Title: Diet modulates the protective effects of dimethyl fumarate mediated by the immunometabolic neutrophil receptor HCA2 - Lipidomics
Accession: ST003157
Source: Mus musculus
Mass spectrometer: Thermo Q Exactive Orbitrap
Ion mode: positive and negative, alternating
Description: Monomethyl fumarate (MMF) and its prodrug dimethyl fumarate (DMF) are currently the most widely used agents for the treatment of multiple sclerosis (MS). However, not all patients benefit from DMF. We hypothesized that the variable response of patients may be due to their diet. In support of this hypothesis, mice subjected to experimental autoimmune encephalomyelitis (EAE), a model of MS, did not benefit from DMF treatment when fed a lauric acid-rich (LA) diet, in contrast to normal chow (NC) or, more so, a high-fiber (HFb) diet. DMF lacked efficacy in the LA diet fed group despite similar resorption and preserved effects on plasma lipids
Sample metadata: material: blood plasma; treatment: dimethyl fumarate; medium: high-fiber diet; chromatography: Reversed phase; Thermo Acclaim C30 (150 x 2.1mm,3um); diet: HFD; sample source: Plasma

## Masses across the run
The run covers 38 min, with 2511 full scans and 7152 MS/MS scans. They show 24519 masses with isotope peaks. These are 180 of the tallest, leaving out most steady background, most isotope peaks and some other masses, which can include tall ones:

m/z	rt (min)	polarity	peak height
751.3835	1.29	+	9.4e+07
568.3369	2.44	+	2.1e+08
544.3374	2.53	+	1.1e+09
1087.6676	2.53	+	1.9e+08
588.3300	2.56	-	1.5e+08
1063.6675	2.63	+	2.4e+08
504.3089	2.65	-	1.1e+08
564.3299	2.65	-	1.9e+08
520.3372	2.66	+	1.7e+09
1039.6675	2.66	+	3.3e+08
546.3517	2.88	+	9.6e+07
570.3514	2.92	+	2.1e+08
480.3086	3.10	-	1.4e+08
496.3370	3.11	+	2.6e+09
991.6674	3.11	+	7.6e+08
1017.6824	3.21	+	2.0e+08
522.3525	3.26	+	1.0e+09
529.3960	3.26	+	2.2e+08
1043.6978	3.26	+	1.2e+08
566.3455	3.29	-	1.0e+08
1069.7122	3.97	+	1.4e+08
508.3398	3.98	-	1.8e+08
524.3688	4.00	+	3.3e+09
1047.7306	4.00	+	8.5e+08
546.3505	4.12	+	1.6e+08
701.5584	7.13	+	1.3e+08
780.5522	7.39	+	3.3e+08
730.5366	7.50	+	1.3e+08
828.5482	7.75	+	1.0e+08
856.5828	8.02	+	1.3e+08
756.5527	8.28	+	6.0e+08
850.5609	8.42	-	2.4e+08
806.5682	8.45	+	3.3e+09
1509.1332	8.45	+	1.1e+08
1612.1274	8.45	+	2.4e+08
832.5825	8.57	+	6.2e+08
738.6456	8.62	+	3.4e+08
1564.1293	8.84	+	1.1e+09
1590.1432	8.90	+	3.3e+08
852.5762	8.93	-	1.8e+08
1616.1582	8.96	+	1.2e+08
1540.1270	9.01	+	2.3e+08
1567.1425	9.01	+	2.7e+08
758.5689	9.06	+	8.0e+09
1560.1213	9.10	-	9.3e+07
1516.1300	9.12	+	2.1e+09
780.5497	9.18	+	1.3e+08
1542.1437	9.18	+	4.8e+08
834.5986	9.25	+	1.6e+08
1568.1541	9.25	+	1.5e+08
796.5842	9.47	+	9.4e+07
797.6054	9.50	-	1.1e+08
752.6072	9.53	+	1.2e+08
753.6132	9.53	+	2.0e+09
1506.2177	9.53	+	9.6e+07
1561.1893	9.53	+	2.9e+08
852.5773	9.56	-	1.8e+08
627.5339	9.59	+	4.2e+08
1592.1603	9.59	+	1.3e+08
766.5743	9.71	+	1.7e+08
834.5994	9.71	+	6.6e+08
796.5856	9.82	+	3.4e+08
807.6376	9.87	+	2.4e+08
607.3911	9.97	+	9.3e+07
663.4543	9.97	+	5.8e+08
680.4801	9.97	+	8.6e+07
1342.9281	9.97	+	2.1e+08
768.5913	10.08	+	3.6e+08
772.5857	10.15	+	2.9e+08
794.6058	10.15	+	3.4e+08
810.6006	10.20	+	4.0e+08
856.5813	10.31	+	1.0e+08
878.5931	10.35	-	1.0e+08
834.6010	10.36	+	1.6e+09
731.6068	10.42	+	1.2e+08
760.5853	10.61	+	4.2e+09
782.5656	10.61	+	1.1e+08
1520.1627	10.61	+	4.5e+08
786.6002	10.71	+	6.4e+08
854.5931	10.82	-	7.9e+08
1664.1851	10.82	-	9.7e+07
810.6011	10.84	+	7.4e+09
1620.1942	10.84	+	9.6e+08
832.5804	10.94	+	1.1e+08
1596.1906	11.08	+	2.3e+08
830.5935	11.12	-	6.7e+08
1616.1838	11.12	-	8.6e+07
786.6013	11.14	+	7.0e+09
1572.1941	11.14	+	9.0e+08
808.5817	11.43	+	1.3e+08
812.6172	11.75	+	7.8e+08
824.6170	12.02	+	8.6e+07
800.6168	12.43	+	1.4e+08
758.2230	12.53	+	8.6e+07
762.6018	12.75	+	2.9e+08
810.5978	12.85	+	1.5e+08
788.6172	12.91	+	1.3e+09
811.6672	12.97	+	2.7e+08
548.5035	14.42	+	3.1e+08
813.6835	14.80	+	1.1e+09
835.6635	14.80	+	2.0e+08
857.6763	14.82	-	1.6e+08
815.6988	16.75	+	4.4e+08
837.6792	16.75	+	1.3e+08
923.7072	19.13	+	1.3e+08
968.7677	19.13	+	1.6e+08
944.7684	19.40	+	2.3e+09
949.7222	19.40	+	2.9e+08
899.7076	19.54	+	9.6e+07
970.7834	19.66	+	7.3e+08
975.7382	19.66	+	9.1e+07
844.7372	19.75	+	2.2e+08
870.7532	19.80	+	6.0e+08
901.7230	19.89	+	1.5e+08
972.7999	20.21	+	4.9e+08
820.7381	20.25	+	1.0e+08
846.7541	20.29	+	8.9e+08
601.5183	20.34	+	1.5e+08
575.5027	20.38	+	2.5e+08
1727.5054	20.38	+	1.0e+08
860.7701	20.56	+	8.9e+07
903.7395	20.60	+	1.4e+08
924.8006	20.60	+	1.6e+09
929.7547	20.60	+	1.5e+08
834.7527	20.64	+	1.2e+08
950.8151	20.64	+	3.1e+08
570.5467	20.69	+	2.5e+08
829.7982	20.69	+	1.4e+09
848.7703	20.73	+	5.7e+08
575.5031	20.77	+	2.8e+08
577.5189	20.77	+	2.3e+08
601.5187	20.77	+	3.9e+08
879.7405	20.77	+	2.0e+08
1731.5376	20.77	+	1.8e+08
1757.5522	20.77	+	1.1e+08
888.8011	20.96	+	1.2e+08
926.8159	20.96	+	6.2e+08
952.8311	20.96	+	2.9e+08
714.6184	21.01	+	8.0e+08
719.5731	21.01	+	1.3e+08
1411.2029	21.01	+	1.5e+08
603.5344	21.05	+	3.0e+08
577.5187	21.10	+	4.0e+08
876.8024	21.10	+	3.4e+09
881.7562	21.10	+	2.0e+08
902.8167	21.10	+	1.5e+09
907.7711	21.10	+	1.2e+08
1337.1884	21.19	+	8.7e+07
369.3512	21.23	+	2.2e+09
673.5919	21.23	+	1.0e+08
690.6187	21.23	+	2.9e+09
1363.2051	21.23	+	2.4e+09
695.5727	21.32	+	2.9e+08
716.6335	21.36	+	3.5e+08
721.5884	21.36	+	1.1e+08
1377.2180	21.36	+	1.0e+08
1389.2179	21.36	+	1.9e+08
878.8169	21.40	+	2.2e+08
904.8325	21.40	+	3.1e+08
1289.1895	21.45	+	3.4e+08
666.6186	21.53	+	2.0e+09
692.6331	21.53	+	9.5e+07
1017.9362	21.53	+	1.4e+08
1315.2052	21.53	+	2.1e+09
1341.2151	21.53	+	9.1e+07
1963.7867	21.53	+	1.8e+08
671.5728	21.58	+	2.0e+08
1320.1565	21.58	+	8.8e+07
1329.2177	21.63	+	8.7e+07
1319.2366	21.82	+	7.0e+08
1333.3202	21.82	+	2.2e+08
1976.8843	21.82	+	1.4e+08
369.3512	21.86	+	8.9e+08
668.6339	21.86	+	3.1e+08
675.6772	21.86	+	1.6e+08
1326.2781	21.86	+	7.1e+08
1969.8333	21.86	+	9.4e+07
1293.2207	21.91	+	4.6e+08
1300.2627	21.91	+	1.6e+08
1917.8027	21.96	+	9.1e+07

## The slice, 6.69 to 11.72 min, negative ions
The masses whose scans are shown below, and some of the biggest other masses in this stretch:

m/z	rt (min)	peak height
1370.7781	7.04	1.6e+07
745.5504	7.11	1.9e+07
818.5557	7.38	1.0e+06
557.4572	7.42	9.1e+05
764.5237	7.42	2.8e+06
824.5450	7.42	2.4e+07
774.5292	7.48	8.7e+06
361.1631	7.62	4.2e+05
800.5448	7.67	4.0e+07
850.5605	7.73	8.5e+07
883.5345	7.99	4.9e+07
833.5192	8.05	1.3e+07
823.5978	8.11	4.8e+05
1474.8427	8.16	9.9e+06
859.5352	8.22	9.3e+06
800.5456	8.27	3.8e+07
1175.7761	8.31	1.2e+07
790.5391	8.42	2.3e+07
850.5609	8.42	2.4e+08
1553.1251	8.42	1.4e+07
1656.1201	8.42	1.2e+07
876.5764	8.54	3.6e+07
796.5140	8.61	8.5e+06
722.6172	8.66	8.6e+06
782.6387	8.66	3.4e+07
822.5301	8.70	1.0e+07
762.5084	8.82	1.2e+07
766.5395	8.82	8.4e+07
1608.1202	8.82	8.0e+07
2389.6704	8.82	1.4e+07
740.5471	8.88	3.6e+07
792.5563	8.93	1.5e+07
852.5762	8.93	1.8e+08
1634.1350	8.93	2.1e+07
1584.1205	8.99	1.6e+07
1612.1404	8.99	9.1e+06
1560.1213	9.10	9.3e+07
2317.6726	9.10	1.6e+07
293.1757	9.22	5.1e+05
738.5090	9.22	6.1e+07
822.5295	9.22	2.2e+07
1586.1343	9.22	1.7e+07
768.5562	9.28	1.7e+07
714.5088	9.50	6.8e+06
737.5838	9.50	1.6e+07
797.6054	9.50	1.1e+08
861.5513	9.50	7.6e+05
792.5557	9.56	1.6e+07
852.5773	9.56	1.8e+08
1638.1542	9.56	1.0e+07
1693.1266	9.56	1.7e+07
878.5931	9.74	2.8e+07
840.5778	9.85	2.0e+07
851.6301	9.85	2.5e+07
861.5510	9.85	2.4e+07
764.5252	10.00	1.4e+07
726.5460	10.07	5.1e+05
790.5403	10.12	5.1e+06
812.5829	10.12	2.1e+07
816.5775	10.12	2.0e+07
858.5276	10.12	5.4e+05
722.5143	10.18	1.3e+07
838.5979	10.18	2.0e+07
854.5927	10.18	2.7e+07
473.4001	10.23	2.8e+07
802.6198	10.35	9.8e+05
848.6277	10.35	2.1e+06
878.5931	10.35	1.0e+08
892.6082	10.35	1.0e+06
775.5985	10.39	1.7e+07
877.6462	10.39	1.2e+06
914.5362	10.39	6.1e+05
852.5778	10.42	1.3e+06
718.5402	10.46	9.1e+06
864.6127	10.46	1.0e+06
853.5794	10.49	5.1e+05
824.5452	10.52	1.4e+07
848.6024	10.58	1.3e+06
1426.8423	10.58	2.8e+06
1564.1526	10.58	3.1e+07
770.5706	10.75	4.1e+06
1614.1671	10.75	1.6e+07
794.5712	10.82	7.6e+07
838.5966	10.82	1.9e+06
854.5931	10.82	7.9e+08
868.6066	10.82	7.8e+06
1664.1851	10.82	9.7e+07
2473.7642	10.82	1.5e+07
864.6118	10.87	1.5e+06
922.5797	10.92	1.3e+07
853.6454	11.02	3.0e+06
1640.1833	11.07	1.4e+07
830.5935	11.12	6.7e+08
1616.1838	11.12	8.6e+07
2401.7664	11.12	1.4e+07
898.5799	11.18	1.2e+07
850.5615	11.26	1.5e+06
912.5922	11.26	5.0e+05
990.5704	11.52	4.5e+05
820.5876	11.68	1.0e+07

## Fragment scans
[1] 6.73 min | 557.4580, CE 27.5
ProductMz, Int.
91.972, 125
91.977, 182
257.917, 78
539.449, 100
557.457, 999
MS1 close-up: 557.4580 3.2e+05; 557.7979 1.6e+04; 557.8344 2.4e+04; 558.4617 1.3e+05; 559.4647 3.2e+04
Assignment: Best ion formula, uncertain: C36H61O4-.

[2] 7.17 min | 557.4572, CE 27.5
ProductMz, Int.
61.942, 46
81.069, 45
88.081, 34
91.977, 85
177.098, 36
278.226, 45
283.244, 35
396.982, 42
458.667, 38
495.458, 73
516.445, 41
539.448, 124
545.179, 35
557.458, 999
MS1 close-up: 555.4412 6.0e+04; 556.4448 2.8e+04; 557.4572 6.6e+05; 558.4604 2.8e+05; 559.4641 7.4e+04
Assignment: Best ion formula, uncertain: C36H61O4-.

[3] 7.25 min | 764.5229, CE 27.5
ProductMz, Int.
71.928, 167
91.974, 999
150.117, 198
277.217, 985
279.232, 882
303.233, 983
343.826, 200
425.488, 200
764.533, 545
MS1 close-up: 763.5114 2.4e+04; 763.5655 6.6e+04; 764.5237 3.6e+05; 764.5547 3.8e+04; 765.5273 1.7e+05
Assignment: Composition C43H75NO8P-; not identified further. Likely class: Glycerophospholipids.
Fragment ions: 277.217: C18H29O2- | 279.232: C18H31O2- | 303.233: C20H31O2- | 764.533: C43H75NO8P- (precursor)

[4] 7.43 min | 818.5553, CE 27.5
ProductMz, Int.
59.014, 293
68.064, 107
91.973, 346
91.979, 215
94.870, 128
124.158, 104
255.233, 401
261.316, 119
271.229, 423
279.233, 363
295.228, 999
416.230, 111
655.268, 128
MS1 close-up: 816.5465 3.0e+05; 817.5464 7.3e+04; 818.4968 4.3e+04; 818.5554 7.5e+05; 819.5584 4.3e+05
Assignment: A weak lead: PC 34:2;O, C42H80NO9P, [M+HCOO]-. This scan alone may not settle the call.
Fragment ions: 59.014: C2H3O2- | 255.233: C16H31O2- | 271.229: C16H31O3- | 279.233: C18H31O2- | 295.228: C18H31O3- | 416.230: C20H34NO8-

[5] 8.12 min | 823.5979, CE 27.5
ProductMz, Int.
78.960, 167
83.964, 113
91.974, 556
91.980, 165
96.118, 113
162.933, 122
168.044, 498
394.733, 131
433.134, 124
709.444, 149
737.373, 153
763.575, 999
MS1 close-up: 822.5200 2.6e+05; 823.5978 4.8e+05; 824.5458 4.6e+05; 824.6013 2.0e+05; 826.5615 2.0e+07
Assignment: Best ion formula, uncertain: C46H84N2O8P-.
Fragment ions: 78.960: O3P- | 168.044: C4H11NO4P- | 763.575: C44H80N2O6P- (loss of C2H4O2)

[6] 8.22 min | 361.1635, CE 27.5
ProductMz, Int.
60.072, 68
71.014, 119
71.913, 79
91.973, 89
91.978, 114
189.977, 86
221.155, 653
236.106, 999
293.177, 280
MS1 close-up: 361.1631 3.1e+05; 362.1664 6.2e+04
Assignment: C18H26NaO6-; most likely C17H26O4 as [M-H+HCOONa]-. No structure assigned. This ion alone may not settle the call.
Fragment ions: 71.014: C3H3O2- | 221.155: C14H21O2- (loss of C4H5NaO4) | 293.177: C17H25O4- (loss of CHNaO2)

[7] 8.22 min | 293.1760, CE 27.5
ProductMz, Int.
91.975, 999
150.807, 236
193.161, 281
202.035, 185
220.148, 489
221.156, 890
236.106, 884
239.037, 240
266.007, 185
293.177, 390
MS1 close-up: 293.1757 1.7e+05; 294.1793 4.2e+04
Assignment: C17H25O4-; most likely C17H26O4 as [M-H]-. No structure assigned.
Candidates for C17H26O4 [M-H]-, with the chance of each: CC(C)(C)C1=CC(O)(CCC(=O)O)C=C(C(C)(C)C)C1=O: 9% | CCOC(=O)C1=CC(O)(C(C)(C)C)C(=O)C(C(C)(C)C)=C1: 3% | other: 88%
Fragment ions: 193.161: C13H21O- (loss of C4H4O3) | 221.156: C14H21O2- (loss of C3H4O2) | 293.177: C17H25O4- (precursor)

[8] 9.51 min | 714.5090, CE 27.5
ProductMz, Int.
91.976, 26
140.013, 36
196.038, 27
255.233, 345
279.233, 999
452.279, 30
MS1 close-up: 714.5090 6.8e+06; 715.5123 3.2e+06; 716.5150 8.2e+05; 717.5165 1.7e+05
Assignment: The fragments point to phosphatidylethanolamine: PE 16:0_18:2, C39H74NO8P, [M-H]-.
Fragment ions: 255.233: C16H31O2- | 279.233: C18H31O2-

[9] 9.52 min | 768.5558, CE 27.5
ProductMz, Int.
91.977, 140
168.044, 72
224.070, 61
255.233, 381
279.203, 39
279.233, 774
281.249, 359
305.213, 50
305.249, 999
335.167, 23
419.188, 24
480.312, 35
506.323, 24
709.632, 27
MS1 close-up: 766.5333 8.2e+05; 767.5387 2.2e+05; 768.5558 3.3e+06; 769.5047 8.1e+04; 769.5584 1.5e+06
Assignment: [M-H]- of PE 38:3, C43H80NO8P.
Fragment ions: 168.044: C4H11NO4P- | 224.070: C7H15NO5P- | 255.233: C16H31O2- | 279.233: C18H31O2- | 281.249: C18H33O2- | 305.213: C19H29O3- | 305.249: C20H33O2-

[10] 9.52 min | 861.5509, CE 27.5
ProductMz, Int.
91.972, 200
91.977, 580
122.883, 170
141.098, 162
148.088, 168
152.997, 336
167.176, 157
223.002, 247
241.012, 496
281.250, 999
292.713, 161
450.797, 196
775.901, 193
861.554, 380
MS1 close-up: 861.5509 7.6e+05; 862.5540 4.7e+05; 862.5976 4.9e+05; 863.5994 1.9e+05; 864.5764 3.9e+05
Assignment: [M-H]- of PI 18:1_18:1, C45H83O13P (rule-based lipid annotation). Chain lengths come from the fragments; sn-positions and double-bond positions are open.
Fragment ions: 152.997: C3H6O5P- | 223.002: C6H8O7P- | 241.012: C6H10O8P- | 281.250: C18H33O2- | 861.554: C45H82O13P- (precursor)

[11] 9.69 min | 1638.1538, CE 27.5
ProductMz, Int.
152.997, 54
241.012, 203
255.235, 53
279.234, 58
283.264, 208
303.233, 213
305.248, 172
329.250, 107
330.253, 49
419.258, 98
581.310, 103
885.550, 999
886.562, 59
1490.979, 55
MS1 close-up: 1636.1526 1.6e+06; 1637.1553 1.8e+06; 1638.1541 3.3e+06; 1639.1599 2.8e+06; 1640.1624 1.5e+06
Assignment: Best ion formula, uncertain: C94H163N2O16P2-. This ion alone may not settle the call. Much of the strong signal is not assigned to this ion.

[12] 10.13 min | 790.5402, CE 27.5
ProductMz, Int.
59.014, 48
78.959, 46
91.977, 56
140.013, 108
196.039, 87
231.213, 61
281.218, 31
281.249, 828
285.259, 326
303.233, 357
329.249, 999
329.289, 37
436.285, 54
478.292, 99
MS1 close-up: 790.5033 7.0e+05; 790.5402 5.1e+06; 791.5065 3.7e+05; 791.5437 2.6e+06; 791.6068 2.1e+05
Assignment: The fragments point to phosphatidylethanolamine: PE 18:1_22:5, C45H78NO8P, [M-H]-.
Fragment ions: 59.014: C2H3O2- | 78.959: O3P- | 140.013: C2H7NO4P- | 196.039: C5H11NO5P- | 231.213: C17H27- | 281.249: C18H33O2- | 285.259: C21H33- | 303.233: C20H31O2- | 329.249: C22H33O2- | 478.292: C23H45NO7P-

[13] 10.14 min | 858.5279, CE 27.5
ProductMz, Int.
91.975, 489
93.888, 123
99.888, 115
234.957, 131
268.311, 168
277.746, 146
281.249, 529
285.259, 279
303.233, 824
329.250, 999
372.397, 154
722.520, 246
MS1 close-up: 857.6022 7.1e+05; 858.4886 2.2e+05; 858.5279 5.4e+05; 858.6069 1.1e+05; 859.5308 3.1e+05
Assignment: Appears at about the same time as scan 12, and together they fit one molecule, C45H78NO8P, as [M-H]- there and [M-H+HCOONa]- here. Going by this scan only: Likely the lipid PE 42:9 (C47H76NO8P, [M+HCOO]-).
Fragment ions: 281.249: C18H33O2- | 285.259: C21H33- | 303.233: C20H31O2- | 329.250: C22H33O2-

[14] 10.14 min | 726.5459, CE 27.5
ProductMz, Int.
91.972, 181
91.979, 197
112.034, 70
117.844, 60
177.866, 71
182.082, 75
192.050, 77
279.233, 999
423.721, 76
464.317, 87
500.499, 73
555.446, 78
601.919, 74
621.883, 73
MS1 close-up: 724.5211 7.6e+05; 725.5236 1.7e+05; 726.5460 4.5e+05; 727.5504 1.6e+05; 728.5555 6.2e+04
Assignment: A weak lead: PE O-36:3, C41H78NO7P, [M-H]-. This scan alone may not settle the call.
Fragment ions: 182.082: C9H12NO3- | 279.233: C18H31O2- | 464.317: C23H47NO6P-

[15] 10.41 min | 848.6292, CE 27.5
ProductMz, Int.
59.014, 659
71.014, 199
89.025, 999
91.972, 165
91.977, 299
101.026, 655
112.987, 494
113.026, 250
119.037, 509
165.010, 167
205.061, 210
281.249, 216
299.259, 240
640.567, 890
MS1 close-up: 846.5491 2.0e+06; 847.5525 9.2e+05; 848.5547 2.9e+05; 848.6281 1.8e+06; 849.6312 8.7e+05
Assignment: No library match. No formula scored well. Small ions: 89.025 C3H5O3-, 71.014 C3H3O2-, 59.014 C2H3O2-. Possible markers: 89.025 (lactate).

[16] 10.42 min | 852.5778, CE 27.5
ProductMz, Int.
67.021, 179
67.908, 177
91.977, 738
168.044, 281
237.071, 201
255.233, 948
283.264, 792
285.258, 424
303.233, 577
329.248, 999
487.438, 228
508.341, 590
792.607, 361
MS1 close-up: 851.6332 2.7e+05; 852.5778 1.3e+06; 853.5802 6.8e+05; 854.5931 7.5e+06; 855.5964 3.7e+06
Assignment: A weak lead: PC 38:5, C46H82NO8P, [M+HCOO]-.
Fragment ions: 168.044: C4H11NO4P- | 255.233: C16H31O2- | 283.264: C18H35O2- | 285.258: C21H33- | 303.233: C20H31O2- | 329.248: C22H33O2- | 487.438: C29H59O5- | 508.341: C25H51NO7P-

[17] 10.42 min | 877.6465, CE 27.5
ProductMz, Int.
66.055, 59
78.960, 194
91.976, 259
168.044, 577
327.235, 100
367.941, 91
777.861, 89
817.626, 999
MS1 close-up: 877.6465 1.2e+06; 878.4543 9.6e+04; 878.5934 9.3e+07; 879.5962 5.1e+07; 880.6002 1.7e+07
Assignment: Likely the lipid SM 44:6;O2 (C49H89N2O6P, [M+HCOO]-).
Fragment ions: 78.960: O3P- | 168.044: C4H11NO4P- | 327.235: C22H31O2- | 817.626: C48H86N2O6P- (loss of C2H4O2)

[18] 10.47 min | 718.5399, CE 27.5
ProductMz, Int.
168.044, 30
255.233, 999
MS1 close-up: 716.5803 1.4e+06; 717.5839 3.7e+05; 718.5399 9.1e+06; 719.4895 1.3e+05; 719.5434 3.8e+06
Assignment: Likely the lipid PE 34:0 (C39H78NO8P, [M-H]-).
Fragment ions: 255.233: C16H31O2-

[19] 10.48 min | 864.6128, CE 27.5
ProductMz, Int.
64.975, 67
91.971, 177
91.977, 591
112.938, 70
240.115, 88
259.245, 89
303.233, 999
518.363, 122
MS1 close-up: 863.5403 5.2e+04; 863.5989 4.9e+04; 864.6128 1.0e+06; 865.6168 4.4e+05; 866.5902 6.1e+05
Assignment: A weak lead: PC O-40:6, C48H86NO7P, [M+HCOO]-.
Fragment ions: 259.245: C19H31- | 303.233: C20H31O2- | 518.363: C27H53NO6P-

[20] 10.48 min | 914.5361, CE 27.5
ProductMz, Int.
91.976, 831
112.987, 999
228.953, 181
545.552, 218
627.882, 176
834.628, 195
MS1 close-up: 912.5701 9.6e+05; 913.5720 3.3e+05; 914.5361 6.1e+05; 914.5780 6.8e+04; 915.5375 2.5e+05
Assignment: Best ion formula, uncertain: C45H80F3NO12P-. This ion alone may not settle the call.
Fragment ions: 112.987: C4HO4-

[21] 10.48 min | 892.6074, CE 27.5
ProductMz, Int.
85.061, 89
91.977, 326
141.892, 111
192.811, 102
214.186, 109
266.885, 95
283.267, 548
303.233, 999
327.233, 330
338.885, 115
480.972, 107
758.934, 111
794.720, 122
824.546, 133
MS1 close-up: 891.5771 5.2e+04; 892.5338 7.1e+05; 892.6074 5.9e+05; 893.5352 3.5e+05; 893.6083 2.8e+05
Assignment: Likely the lipid PC 40:6 (C48H84NO8P, [M+CH3COO]-). The spectrum may be mixed.
Fragment ions: 283.267: C18H35O2- | 303.233: C20H31O2- | 824.546: C45H79NO10P- (loss of C5H8)

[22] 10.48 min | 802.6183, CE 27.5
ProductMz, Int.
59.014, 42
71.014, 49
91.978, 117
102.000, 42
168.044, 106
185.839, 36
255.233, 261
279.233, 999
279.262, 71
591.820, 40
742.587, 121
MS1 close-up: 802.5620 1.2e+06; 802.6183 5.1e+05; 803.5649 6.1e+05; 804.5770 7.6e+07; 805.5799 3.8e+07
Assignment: A weak lead: SM 38:2;O2, C43H85N2O6P, [M+HCOO]-. The selected precursor is its M+1 isotope peak. The spectrum may be mixed.

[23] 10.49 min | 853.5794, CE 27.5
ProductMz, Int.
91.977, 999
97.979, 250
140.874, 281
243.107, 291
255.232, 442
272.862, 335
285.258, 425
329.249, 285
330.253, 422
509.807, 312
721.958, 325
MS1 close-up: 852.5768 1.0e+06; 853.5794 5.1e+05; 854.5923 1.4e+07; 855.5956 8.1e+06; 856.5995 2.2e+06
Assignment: A weak lead: PC 38:5, C46H82NO8P, [M+HCOO]-. The selected precursor is its M+1 isotope peak.

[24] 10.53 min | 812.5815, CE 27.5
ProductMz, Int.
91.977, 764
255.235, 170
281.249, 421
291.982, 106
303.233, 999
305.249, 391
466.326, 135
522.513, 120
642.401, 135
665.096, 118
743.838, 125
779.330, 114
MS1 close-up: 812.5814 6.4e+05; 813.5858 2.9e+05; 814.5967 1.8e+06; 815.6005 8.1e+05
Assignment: A weak lead: PC O-36:4, C44H82NO7P, [M+HCOO]-.
Fragment ions: 255.235: C16H31O2- | 281.249: C18H33O2- | 303.233: C20H31O2- | 305.249: C20H33O2-

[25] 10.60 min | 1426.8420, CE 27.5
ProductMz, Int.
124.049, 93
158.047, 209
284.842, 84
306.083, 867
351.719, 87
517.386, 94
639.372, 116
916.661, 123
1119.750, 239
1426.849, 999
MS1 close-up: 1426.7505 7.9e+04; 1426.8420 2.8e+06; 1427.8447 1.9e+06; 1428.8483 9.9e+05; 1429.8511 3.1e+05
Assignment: Best ion formula, uncertain: C69H124N3O27-.
Fragment ions: 158.047: C6H8NO4- | 306.083: C11H16NO9- | 1426.849: C69H124N3O27- (precursor)

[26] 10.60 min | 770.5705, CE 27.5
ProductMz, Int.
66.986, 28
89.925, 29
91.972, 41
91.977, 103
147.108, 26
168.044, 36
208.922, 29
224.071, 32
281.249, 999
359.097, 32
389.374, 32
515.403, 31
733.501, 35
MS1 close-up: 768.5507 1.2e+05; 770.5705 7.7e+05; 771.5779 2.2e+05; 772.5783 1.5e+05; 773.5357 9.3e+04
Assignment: C43H81NO8P-; most likely C43H82NO8P as [M-H]-. No structure assigned.
Candidates for C43H82NO8P [M-H]-, with the chance of each: PE-NMe2(18:1(11Z)/18:1(9Z)), CCCCCCC=CCCCCCCCCCC(=O)OCC(COP(=O)(O)OCCN(C)C)OC(=O)CCCCCCCC=CCCCCCCCC: 11% | other: 89%
Fragment ions: 281.249: C18H33O2-

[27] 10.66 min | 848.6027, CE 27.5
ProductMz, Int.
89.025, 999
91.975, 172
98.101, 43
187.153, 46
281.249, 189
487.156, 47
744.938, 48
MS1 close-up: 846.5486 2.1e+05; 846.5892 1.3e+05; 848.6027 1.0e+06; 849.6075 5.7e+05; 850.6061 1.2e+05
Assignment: Best ion formula, uncertain: C45H87NO11P-. This ion alone may not settle the call.
Fragment ions: 89.025: C3H5O3- | 281.249: C18H33O2-

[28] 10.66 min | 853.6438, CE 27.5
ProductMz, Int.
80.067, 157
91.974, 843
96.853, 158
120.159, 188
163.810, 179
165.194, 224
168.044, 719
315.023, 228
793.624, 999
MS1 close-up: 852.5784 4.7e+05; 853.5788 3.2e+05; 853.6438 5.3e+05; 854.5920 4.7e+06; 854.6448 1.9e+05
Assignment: Best ion formula, uncertain: C48H90N2O8P-.
Fragment ions: 168.044: C4H11NO4P- | 793.624: C46H86N2O6P- (loss of C2H4O2)

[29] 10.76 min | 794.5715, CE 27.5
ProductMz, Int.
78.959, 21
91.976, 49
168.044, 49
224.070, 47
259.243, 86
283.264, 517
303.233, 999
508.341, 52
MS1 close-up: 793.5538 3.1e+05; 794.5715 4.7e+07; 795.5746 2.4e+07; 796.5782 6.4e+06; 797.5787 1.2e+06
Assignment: C45H81NO8P-; most likely C45H82NO8P as [M-H]-. No structure assigned.
Fragment ions: 168.044: C4H11NO4P- | 224.070: C7H15NO5P- | 259.243: C19H31- | 283.264: C18H35O2- | 303.233: C20H31O2- | 508.341: C25H51NO7P-

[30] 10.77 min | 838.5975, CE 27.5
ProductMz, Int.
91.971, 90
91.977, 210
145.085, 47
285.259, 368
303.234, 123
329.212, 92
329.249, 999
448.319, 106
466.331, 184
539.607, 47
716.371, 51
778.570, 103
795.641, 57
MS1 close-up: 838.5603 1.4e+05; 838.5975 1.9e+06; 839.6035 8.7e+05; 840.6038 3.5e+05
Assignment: A weak lead: PC O-38:5, C46H84NO7P, [M+HCOO]-.
Fragment ions: 285.259: C21H33- | 303.234: C20H31O2- | 329.249: C22H33O2- | 466.331: C23H49NO6P-

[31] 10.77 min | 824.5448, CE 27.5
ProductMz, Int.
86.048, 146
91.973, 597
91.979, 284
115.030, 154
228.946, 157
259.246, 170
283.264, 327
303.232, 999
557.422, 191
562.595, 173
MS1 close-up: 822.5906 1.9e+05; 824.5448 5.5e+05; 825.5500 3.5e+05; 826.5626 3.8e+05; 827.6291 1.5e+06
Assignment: C45H79NO10P-; most likely C44H78NO8P as [M+HCOO]-. No structure assigned.
Candidates for C44H78NO8P [M+HCOO]-, with the chance of each: PE-NMe(18:1(11Z)/20:4(8Z,11Z,14Z,17Z)), CCC=CCC=CCC=CCC=CCCCCCCC(=O)OC(COC(=O)CCCCCCCCCC=CCCCCCC)COP(=O)(O)OCCNC: 6% | PE-NMe(20:4(8Z,11Z,14Z,17Z)/18:1(11Z)), CCC=CCC=CCC=CCC=CCCCCCCC(=O)OCC(COP(=O)(O)OCCNC)OC(=O)CCCCCCCCCC=CCCCCCC: 4% | other: 90%
Fragment ions: 259.246: C19H31- | 283.264: C18H35O2- | 303.232: C20H31O2-

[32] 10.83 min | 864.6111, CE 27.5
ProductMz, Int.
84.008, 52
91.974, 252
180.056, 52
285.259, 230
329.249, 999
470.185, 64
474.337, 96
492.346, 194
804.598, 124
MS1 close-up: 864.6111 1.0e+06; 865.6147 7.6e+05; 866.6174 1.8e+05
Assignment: Likely the lipid PC O-40:6 (C48H86NO7P, [M+HCOO]-).
Fragment ions: 84.008: C3H2NO2- | 285.259: C21H33- | 329.249: C22H33O2- | 492.346: C25H51NO6P-

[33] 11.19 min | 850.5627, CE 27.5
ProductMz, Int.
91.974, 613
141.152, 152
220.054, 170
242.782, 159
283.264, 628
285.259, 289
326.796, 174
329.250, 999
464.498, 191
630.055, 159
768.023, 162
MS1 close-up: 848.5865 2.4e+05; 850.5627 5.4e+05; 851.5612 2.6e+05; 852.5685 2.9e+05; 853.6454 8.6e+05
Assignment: Best ion formula, uncertain: C45H82NNaO10P-. This ion alone may not settle the call.
Fragment ions: 283.264: C18H35O2-

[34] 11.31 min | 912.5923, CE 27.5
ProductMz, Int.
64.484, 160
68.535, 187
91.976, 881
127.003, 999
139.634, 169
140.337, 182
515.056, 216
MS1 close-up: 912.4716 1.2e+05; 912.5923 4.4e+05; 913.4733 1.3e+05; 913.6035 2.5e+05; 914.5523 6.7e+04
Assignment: Best ion formula, uncertain: C47H88NNaO12P-. This ion alone may not settle the call.

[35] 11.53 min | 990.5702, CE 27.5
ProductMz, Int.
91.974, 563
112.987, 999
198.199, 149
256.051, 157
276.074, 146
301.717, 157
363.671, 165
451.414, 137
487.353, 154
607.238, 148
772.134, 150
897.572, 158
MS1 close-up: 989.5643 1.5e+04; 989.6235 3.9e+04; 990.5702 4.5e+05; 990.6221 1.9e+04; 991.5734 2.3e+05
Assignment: Best ion formula, uncertain: C51H86NNaO14P-. This ion alone may not settle the call.
Fragment ions: 276.074: C10H14NO8-

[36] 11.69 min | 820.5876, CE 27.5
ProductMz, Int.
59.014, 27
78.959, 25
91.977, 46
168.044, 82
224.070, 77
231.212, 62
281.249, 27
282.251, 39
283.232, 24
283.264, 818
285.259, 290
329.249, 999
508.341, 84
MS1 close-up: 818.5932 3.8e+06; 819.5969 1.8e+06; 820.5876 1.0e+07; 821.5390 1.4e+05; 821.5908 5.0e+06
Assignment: C47H83NO8P-; most likely C47H84NO8P as [M-H]-. No structure assigned. Likely class: Glycerophospholipids.
Candidates for C47H84NO8P [M-H]-, with the chance of each: CCCCCC=CCC=CCC=CCC=CCC=CCCC(=O)OCC(COP(=O)(O)OCCN(C)C)OC(=O)CCCCCCCCCCCCCCCCC: 22% | CCCCCC=CCC=CCC=CCC=CCC=CCCC(=O)OC(COC(=O)CCCCCCCCCCCCCCCCC)COP(=O)(O)OCCN(C)C: 17% | other: 61%
Fragment ions: 168.044: C4H11NO4P- | 224.070: C7H15NO5P- | 231.212: C17H27- | 283.264: C18H35O2- | 285.259: C21H33- | 329.249: C22H33O2- | 508.341: C25H51NO7P-

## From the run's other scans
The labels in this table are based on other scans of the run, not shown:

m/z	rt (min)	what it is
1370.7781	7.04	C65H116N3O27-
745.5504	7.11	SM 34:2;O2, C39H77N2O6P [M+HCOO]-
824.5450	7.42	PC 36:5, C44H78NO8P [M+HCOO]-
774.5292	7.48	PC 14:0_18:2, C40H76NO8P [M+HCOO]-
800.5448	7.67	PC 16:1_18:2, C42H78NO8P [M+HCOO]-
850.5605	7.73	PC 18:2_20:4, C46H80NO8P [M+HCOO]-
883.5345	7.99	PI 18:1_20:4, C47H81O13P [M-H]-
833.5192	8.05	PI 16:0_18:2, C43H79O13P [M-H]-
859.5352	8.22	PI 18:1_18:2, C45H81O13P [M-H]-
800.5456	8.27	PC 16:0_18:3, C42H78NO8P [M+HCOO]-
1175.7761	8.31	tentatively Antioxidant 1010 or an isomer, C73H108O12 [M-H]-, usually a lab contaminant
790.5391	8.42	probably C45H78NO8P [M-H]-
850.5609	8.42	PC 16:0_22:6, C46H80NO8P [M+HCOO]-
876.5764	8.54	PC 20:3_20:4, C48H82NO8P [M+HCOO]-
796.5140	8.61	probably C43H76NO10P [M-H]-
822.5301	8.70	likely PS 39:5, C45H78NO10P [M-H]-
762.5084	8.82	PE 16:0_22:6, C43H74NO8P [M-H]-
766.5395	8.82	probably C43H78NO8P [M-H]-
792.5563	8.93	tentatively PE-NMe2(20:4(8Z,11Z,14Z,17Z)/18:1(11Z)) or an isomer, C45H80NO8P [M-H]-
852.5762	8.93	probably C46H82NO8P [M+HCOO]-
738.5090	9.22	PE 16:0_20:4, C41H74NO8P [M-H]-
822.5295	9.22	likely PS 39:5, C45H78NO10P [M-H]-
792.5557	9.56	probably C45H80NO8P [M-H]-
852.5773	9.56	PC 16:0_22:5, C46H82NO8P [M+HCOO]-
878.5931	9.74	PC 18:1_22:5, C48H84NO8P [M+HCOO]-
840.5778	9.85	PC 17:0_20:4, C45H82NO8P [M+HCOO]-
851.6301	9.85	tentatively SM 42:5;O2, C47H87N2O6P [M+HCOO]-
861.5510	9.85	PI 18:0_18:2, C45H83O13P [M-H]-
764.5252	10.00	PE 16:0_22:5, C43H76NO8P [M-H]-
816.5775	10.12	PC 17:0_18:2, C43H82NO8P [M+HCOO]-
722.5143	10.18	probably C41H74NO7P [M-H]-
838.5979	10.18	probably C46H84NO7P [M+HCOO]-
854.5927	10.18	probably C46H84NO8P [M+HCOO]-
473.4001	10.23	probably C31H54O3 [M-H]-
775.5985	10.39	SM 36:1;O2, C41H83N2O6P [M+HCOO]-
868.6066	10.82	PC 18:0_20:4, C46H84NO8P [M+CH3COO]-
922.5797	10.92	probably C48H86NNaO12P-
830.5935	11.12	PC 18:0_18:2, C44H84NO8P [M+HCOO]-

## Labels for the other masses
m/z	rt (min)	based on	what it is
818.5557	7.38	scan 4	tentatively PC 34:2;O, C42H80NO9P [M+HCOO]-
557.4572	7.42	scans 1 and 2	tentatively C36H61O4-
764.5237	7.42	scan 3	C43H75NO8P-
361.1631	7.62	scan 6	probably C17H26O4 [M-H+HCOONa]-
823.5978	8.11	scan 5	tentatively C46H84N2O8P-
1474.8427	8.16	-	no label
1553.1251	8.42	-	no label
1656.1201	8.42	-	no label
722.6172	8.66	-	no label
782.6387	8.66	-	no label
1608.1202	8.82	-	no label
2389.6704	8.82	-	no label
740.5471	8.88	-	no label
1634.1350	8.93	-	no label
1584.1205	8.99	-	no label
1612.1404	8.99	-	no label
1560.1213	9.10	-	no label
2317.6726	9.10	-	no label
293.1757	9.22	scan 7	probably C17H26O4 [M-H]-
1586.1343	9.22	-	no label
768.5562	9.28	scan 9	PE 38:3, C43H80NO8P [M-H]-
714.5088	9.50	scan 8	PE 16:0_18:2, C39H74NO8P [M-H]-
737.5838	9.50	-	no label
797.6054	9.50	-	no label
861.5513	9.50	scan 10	PI 18:1_18:1, C45H83O13P [M-H]-
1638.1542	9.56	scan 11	tentatively C94H163N2O16P2- (the spectrum may be mixed)
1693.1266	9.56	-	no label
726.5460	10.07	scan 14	tentatively PE O-36:3, C41H78NO7P [M-H]-
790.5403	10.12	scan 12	PE 18:1_22:5, C45H78NO8P [M-H]-
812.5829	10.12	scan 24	tentatively PC O-36:4, C44H82NO7P [M+HCOO]-
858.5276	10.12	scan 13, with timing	likely PE 42:9, C47H76NO8P [M+HCOO]-, though it may just be [M-H+HCOONa]- of the molecule that gives 790.5403 (PE 18:1_22:5)
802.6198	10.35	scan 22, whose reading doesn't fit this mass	no label
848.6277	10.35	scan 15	no label
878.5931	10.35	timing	probably [M+HCOO]- of the molecule that gives 892.6082 (likely PC 40:6)
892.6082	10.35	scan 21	likely PC 40:6, C48H84NO8P [M+CH3COO]- (the spectrum may be mixed)
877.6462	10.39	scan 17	likely SM 44:6;O2, C49H89N2O6P [M+HCOO]-
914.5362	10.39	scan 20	tentatively C45H80F3NO12P-
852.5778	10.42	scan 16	tentatively PC 38:5, C46H82NO8P [M+HCOO]-
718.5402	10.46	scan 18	likely PE 34:0, C39H78NO8P [M-H]-
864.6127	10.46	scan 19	tentatively PC O-40:6, C48H86NO7P [M+HCOO]-
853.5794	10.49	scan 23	perhaps an isotope peak of C47H83NO10P-
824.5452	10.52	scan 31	probably C44H78NO8P [M+HCOO]-
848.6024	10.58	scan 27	tentatively C45H87NO11P-
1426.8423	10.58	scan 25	tentatively C69H124N3O27-
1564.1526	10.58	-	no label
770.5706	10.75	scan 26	probably C43H82NO8P [M-H]-
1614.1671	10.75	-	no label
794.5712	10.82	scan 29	probably C45H82NO8P [M-H]-
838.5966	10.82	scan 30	tentatively PC O-38:5, C46H84NO7P [M+HCOO]-
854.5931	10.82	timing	probably [M+HCOO]- of the molecule that gives 868.6066 (PC 18:0_20:4)
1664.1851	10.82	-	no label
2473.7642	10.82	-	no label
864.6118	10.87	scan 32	likely PC O-40:6, C48H86NO7P [M+HCOO]-
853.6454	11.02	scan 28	tentatively C48H90N2O8P-
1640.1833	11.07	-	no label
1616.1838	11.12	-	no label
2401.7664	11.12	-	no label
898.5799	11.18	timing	probably [M+HCOO+HCOONa]- of the molecule that gives 830.5935 (PC 18:0_18:2)
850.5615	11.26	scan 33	tentatively C45H82NNaO10P-
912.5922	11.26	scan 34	tentatively C47H88NNaO12P-
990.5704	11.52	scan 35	tentatively C51H86NNaO14P-
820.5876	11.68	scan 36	probably C47H84NO8P [M-H]-

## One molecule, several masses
- At 10.35 min, 2 masses probably come from one molecule, likely PC 40:6 (C48H84NO8P): 892.6082 [M+CH3COO]- and 878.5931 [M+HCOO]-.
- At 10.82 min, 2 masses probably come from one molecule, PC 18:0_20:4 (C46H84NO8P): 868.6066 [M+CH3COO]- and 854.5931 [M+HCOO]-.
- At 11.12 min, 2 masses probably come from one molecule, PC 18:0_18:2 (C44H84NO8P): 830.5935 [M+HCOO]- and 898.5799 [M+HCOO+HCOONa]-.